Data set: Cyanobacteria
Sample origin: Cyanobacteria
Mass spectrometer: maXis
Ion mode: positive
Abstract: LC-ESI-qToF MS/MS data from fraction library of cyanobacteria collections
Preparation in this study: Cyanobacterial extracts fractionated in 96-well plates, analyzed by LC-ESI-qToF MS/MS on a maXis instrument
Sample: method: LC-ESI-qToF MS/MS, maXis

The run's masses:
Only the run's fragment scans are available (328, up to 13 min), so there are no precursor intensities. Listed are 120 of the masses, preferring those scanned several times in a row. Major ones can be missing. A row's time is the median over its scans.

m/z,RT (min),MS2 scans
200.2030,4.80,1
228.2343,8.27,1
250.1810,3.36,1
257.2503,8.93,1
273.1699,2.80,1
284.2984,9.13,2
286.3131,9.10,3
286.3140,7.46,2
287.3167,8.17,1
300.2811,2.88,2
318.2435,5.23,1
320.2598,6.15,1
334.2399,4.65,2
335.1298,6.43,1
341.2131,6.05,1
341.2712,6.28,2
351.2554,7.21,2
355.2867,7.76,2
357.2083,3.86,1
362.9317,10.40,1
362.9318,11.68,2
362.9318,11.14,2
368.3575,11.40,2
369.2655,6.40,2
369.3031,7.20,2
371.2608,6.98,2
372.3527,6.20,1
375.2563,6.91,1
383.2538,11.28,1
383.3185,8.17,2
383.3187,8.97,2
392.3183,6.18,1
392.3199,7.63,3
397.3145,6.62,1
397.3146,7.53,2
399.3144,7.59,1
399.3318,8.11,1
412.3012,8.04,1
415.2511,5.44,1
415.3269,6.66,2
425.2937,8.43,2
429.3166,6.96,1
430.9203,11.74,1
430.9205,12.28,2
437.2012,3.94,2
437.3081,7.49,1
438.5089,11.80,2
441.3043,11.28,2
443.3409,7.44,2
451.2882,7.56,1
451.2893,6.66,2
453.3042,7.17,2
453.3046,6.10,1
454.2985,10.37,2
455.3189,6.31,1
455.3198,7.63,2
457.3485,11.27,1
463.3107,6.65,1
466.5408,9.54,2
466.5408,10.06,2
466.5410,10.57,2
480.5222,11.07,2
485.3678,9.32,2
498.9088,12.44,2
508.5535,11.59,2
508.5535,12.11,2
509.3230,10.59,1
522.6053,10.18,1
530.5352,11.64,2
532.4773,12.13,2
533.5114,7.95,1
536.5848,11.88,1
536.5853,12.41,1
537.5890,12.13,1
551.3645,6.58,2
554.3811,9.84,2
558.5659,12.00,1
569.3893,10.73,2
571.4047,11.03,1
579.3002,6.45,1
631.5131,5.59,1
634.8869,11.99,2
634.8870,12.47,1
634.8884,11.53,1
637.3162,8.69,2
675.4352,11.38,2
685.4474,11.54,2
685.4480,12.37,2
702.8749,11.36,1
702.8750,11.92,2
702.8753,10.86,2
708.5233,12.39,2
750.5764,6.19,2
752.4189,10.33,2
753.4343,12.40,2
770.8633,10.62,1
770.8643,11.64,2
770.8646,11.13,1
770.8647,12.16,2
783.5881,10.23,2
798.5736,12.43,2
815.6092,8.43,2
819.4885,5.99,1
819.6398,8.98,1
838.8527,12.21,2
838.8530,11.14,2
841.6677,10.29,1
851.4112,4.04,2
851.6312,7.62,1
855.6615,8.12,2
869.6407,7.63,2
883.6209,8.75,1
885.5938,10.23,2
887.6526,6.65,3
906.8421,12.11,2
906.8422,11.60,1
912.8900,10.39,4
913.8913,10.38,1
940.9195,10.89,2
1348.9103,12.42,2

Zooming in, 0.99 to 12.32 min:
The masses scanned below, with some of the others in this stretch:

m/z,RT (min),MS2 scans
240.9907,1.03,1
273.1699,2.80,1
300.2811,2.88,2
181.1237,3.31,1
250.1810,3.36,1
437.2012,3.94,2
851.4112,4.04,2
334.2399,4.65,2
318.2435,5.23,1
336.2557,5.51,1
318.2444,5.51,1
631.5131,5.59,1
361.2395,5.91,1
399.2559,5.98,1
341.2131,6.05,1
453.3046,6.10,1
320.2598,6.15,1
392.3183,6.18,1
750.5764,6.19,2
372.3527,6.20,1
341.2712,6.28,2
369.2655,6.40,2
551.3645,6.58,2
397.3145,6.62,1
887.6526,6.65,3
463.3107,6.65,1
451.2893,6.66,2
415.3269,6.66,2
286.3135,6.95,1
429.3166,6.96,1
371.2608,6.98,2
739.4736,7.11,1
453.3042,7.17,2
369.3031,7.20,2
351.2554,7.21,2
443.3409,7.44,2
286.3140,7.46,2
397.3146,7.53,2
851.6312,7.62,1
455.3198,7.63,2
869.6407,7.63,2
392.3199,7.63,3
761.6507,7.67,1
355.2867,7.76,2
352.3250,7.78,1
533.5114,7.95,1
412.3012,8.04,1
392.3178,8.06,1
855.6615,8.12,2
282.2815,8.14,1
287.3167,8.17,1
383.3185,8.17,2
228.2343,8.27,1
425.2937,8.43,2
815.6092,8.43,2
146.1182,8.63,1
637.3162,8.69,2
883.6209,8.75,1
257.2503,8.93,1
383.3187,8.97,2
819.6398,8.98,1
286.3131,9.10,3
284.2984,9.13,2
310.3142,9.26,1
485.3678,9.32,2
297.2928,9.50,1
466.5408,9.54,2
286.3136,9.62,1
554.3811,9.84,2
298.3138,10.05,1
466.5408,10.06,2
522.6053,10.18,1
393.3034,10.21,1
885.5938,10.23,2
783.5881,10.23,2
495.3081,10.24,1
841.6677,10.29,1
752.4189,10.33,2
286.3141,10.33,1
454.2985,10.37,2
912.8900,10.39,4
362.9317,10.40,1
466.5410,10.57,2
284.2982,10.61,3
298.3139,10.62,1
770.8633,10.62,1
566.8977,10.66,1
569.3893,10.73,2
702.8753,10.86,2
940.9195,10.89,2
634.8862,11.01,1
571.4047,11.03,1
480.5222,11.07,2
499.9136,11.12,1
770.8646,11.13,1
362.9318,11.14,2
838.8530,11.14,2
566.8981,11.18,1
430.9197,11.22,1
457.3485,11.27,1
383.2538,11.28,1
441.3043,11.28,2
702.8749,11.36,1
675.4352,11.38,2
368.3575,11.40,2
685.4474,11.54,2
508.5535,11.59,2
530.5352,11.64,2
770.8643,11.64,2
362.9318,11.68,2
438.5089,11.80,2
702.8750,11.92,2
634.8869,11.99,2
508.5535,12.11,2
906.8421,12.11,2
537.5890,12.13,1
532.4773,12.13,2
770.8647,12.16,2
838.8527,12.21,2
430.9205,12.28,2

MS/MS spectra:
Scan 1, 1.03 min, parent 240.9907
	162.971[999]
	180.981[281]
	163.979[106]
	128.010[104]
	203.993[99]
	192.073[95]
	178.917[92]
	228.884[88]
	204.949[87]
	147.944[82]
Reads as inorganic or metal-containing ion. A better scan would help confirm this. Confidence 0.73.

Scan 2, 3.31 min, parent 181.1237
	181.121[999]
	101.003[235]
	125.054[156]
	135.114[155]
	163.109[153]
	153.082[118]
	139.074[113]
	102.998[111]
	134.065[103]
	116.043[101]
Ion formula probably C11H17O2+.

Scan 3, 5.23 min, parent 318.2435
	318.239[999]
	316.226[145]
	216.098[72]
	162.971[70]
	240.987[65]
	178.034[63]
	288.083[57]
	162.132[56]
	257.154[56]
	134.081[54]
Ion formula probably C20H32NO2+.

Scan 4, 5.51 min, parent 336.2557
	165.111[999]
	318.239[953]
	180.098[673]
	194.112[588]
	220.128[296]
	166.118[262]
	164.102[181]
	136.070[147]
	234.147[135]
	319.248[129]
Ion formula probably C20H34NO3+. A better scan would help confirm this.

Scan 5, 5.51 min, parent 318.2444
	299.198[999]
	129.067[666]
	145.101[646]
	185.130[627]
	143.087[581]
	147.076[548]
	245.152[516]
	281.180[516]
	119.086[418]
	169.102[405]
Ion formula probably C20H32NO2+.

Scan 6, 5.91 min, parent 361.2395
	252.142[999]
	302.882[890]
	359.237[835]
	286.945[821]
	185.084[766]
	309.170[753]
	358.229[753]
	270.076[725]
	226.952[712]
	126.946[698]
Ion formula probably C22H33O4+. A better scan would help confirm this.

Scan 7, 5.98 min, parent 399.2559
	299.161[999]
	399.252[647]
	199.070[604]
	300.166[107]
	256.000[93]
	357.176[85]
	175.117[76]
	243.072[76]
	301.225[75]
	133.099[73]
Tentatively Tri(butoxyethyl)phosphate, CCCCOCCOP(=O)(OCCOCCCC)OCCOCCCC (C18H39O7P, [M+H]+). Confidence 0.58.
Peak formulas, by exact mass:
- 299.161 = C12H28O6P+
- 399.252 = C18H40O7P+ precursor
Possible structures for C18H39O7P [M+H]+ (probability):
- 58% Tri(butoxyethyl)phosphate, CCCCOCCOP(=O)(OCCOCCCC)OCCOCCCC
- 42% other

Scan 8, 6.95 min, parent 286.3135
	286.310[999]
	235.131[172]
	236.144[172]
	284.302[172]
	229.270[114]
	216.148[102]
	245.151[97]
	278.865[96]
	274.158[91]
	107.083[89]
Ion formula probably C18H40NO+. A better scan would help confirm this.

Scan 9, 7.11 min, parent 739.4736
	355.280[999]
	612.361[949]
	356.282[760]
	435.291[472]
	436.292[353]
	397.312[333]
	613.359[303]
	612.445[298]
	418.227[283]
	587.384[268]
Ion formula probably C41H63N4O8+. A better scan would help confirm this. Confidence 0.65.
Peak formulas, by exact mass:
- 355.280 = C21H39O4+
- 612.361 = C34H50N3O7+
Possible structures for C41H62N4O8 [M+H]+ (probability):
- 12% Tiahuramide B, C=CCCCC1OC(=O)C(C(C)CC)N(C)C(=O)C2CCCN2C(=O)C(Cc2ccccc2)OC(=O)C(C(C)C)N(C)C(=O)C(C(C)C)NC(=O)C1C
- 4% Antanapeptin B, C=CCCCC1OC(=O)C(C(C)CC)N(C)C(=O)C2CCCN2C(=O)C(C(C)C)OC(=O)C(Cc2ccccc2)N(C)C(=O)C(C(C)C)NC(=O)C1C
- 84% other

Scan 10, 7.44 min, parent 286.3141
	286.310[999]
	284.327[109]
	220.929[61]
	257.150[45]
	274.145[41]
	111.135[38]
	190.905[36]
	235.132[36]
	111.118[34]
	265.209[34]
Ion formula probably C18H40NO+. A better scan would help confirm this.

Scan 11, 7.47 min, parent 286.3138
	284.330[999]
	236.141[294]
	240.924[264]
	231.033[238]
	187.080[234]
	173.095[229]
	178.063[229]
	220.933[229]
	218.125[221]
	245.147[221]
Ion formula probably C18H40NO+. A better scan would help confirm this.

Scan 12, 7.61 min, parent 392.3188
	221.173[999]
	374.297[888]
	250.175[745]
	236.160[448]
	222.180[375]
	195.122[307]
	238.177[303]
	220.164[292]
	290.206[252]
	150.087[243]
Ion formula probably C24H42NO3+. A better scan would help confirm this.

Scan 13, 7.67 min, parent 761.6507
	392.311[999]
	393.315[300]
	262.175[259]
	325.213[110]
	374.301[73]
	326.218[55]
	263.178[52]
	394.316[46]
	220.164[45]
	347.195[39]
Ion formula probably C44H86N2NaO6+. Confidence 0.83.
Peak formulas, by exact mass:
- 262.175 = C14H25NNaO2+

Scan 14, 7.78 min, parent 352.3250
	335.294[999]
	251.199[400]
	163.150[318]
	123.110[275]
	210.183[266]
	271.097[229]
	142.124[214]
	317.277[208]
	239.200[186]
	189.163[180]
Ion formula probably C22H42NO2+. A better scan would help confirm this. Much of the strong signal is not assigned to this ion.

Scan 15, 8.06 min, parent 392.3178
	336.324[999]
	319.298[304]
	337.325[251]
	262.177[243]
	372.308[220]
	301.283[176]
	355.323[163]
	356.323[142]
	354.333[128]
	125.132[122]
Ion formula probably C24H42NO3+. Confidence 0.62.
Peak formulas, by exact mass:
- 125.132 = C9H17+
- 319.298 = C22H39O+ (C2H3NO2 lost)
- 336.324 = C22H42NO+ (C2O2 lost)

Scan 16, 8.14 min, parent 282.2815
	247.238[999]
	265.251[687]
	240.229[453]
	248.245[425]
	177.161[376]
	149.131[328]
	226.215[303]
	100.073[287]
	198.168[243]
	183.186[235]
Ion formula probably C18H36NO+.

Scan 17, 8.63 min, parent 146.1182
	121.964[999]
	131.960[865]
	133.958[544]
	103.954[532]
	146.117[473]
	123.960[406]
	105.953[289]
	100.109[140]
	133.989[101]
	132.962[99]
Reads as inorganic or metal-containing ion. Confidence 0.80.

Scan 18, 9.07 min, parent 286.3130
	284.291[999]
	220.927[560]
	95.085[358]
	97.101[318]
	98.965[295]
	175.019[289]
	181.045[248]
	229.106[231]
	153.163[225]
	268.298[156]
Ion formula probably C18H40NO+. A better scan would help confirm this.

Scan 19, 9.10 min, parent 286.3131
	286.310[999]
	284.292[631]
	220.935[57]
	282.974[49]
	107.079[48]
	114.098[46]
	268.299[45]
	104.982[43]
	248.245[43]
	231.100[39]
Ion formula probably C18H40NO+. A better scan would help confirm this.

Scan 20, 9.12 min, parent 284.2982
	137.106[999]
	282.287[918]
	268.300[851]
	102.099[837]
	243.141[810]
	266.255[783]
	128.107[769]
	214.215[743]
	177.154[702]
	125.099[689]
Ion formula probably C18H38NO+. A better scan would help confirm this.

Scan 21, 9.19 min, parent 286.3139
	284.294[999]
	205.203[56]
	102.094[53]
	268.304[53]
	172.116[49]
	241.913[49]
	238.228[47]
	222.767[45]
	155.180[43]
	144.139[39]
Ion formula probably C18H40NO+. A better scan would help confirm this.

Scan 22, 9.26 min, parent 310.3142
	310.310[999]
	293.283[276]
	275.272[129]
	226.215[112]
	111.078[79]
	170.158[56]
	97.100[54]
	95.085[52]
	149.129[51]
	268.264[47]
Ion formula probably C20H40NO+. A better scan would help confirm this. Confidence 0.83.
Peak formulas, by exact mass:
- 95.085 = C7H11+
- 97.100 = C7H13+
- 226.215 = C14H28NO+ (C6H12 lost)
- 268.264 = C17H34NO+ (C3H6 lost)
- 275.272 = C20H35+ (H2O + NH3 lost)
- 293.283 = C20H37O+ (NH3 lost)
- 310.310 = C20H40NO+ precursor

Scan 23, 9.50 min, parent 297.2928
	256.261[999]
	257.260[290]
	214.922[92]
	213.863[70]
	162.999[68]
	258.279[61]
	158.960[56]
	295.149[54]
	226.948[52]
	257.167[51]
Ion formula probably C18H37N2O+. A better scan would help confirm this. Confidence 0.68.
Peak formulas, by exact mass:
- 256.261 = C16H34NO+ (C2H3N lost)
- 257.260 = C15H33N2O+ (C3H4 lost)
- 258.279 = C16H36NO+ (C2HN lost)

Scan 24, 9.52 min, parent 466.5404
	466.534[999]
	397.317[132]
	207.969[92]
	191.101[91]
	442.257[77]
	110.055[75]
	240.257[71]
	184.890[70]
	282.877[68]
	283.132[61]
Ion formula probably C32H68N+. A better scan would help confirm this.

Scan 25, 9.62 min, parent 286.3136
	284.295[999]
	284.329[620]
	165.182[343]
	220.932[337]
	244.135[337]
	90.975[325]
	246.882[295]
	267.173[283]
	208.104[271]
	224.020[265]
Ion formula probably C18H40NO+. A better scan would help confirm this.

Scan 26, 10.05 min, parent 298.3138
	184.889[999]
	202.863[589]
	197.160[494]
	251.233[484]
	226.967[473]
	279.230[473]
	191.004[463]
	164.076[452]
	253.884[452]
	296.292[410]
Ion formula probably C19H40NO+. A better scan would help confirm this.

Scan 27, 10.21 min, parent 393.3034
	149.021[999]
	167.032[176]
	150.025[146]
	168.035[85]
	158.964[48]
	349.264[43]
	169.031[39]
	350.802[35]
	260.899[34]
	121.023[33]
Ion formula probably C24H41O4+. A better scan would help confirm this. Much of the strong signal is not assigned to this ion.

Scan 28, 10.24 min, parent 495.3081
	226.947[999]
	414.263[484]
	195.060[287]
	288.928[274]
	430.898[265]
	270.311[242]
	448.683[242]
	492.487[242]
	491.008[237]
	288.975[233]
Ion formula probably C29H44NaO5+. This ion alone may not settle the call.

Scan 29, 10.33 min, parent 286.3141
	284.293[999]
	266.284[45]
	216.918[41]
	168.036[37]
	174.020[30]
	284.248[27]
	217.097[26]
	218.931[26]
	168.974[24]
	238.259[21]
Ion formula probably C18H40NO+. A better scan would help confirm this.

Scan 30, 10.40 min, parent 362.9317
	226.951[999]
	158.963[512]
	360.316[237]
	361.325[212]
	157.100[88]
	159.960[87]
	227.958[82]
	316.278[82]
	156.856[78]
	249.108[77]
Reads as inorganic or metal-containing ion. A better scan would help confirm this. Confidence 0.70.

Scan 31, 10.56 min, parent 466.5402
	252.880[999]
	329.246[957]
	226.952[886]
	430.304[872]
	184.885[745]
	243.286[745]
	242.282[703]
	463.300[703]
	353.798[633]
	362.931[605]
Ion formula probably C32H68N+. A better scan would help confirm this.

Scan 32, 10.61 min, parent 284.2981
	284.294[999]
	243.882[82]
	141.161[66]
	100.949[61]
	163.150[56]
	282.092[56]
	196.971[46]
Ion formula probably C18H38NO+. A better scan would help confirm this.

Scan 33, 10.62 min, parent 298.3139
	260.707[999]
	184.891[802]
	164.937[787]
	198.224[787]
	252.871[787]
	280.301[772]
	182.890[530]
Ion formula probably C19H40NO+. A better scan would help confirm this.

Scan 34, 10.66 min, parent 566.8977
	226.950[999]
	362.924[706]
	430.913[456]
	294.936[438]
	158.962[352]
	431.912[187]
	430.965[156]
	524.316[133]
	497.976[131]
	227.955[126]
Reads as inorganic or metal-containing ion. A better scan would help confirm this. Confidence 0.69.

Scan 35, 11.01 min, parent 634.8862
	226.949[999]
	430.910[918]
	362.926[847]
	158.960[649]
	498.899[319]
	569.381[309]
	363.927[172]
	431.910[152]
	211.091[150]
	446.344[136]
Reads as inorganic or metal-containing ion. A better scan would help confirm this. Confidence 0.78.

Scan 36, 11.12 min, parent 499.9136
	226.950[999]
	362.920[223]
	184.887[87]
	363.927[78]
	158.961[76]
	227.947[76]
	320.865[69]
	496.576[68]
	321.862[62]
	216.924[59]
Reads as inorganic or metal-containing ion. A better scan would help confirm this. Confidence 0.58.

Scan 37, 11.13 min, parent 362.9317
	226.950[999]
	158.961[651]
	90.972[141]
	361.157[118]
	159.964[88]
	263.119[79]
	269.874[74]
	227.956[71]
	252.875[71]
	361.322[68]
Reads as inorganic or metal-containing ion. Confidence 0.80.

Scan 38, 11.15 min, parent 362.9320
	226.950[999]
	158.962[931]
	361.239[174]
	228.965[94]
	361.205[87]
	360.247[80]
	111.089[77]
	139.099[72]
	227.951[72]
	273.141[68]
Reads as inorganic or metal-containing ion. Confidence 0.80.

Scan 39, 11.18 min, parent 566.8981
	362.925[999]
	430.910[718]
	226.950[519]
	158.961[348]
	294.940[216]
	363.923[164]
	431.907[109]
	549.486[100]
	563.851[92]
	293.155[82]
Reads as inorganic or metal-containing ion. Confidence 0.80.

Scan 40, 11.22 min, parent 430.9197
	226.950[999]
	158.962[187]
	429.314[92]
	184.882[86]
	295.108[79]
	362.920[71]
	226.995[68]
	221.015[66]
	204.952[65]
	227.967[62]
Reads as inorganic or metal-containing ion. A better scan would help confirm this. Confidence 0.52.

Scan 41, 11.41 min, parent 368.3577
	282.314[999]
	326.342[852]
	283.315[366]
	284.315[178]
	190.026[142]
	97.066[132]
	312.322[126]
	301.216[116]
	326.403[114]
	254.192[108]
Ion formula probably C23H46NO2+. Confidence 0.78.
Peak formulas, by exact mass:
- 97.066 = C6H9O+
- 282.314 = C19H40N+ (C4H6O2 lost)
- 326.342 = C21H44NO+ (C2H2O lost)

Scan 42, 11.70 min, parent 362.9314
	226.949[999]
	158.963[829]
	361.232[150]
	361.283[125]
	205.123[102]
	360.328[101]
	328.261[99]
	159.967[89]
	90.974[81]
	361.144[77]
Reads as inorganic or metal-containing ion. Confidence 0.80.

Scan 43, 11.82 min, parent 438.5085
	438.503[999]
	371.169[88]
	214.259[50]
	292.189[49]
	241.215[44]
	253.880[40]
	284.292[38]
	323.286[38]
Ion formula probably C30H64N+. A better scan would help confirm this.

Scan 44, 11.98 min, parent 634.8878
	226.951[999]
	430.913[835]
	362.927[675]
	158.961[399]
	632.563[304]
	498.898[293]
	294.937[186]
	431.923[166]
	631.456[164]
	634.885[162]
Reads as inorganic or metal-containing ion. A better scan would help confirm this. Confidence 0.69.

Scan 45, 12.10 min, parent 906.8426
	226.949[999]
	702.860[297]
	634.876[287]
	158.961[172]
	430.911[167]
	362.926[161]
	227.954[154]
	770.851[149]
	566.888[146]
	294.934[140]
Ion formula probably C57H112NO6+. A better scan would help confirm this. Much of the strong signal is not assigned to this ion.

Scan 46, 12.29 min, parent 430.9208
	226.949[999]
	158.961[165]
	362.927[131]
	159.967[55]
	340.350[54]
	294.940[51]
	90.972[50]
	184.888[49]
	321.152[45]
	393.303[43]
Reads as inorganic or metal-containing ion. Confidence 0.80.

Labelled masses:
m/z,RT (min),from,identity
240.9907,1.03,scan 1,probably an inorganic or metal-containing ion
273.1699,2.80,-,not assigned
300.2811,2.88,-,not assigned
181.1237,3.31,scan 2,tentatively C11H17O2+
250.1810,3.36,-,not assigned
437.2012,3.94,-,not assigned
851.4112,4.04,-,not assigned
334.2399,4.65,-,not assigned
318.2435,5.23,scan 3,tentatively C20H32NO2+
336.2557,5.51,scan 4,tentatively C20H34NO3+
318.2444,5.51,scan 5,tentatively C20H32NO2+
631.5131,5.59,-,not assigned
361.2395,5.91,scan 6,tentatively C22H33O4+
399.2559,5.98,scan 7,"tentatively Tri(butoxyethyl)phosphate, C18H39O7P [M+H]+, usually a lab contaminant"
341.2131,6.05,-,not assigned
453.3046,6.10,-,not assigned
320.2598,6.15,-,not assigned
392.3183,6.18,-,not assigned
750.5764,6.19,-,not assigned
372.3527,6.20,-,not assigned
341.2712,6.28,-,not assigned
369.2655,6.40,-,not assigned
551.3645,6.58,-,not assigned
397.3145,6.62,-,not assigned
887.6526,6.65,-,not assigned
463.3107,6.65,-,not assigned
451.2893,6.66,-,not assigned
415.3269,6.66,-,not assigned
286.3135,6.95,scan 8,tentatively C18H40NO+
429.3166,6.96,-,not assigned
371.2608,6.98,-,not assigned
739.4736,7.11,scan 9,tentatively C41H63N4O8+
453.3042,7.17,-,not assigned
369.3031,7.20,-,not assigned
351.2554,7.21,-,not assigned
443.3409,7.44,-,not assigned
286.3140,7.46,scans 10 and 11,tentatively C18H40NO+
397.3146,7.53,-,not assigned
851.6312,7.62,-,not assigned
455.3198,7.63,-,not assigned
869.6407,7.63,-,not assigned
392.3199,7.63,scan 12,tentatively C24H42NO3+
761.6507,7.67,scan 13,tentatively C44H86N2NaO6+
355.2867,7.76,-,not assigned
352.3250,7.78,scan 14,tentatively C22H42NO2+ (the spectrum may be mixed)
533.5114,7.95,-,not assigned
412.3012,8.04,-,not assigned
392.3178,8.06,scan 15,tentatively C24H42NO3+
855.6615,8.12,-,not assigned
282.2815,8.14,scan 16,tentatively C18H36NO+
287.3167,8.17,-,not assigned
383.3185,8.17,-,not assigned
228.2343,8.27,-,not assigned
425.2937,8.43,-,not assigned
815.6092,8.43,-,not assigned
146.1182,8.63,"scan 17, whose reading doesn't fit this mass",not assigned
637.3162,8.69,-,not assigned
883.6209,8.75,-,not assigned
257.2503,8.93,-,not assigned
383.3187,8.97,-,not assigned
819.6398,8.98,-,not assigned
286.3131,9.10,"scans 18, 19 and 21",tentatively C18H40NO+
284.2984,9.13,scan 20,tentatively C18H38NO+
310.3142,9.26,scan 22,tentatively C20H40NO+
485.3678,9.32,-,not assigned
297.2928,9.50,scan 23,tentatively C18H37N2O+
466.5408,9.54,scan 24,tentatively C32H68N+
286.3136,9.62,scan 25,tentatively C18H40NO+
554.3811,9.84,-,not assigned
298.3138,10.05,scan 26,tentatively C19H40NO+
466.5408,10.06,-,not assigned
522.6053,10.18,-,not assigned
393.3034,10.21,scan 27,tentatively C24H41O4+ (the spectrum may be mixed)
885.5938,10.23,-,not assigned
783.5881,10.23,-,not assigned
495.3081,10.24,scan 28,tentatively C29H44NaO5+
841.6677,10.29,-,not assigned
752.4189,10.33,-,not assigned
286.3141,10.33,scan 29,tentatively C18H40NO+
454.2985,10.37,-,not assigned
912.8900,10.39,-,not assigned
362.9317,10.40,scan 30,probably an inorganic or metal-containing ion
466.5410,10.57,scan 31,tentatively C32H68N+
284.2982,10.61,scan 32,tentatively C18H38NO+
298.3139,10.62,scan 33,tentatively C19H40NO+
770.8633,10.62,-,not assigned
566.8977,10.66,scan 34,probably an inorganic or metal-containing ion
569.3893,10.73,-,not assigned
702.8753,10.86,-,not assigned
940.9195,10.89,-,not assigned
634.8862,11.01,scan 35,probably an inorganic or metal-containing ion
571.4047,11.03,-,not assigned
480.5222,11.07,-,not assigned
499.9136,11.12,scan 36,probably an inorganic or metal-containing ion
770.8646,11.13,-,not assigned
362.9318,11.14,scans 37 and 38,probably an inorganic or metal-containing ion
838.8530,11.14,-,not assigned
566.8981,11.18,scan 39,probably an inorganic or metal-containing ion
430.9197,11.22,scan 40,probably an inorganic or metal-containing ion
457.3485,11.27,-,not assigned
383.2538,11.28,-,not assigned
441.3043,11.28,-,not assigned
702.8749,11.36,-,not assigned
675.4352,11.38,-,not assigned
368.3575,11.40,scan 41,tentatively C23H46NO2+
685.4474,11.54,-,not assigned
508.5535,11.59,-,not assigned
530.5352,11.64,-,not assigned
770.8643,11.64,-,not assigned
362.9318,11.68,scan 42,probably an inorganic or metal-containing ion
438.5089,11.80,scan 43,tentatively C30H64N+
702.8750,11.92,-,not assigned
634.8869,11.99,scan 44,probably an inorganic or metal-containing ion
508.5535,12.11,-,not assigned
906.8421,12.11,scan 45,tentatively C57H112NO6+ (the spectrum may be mixed)
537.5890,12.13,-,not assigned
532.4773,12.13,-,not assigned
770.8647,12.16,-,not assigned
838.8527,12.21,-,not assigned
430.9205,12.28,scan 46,probably an inorganic or metal-containing ion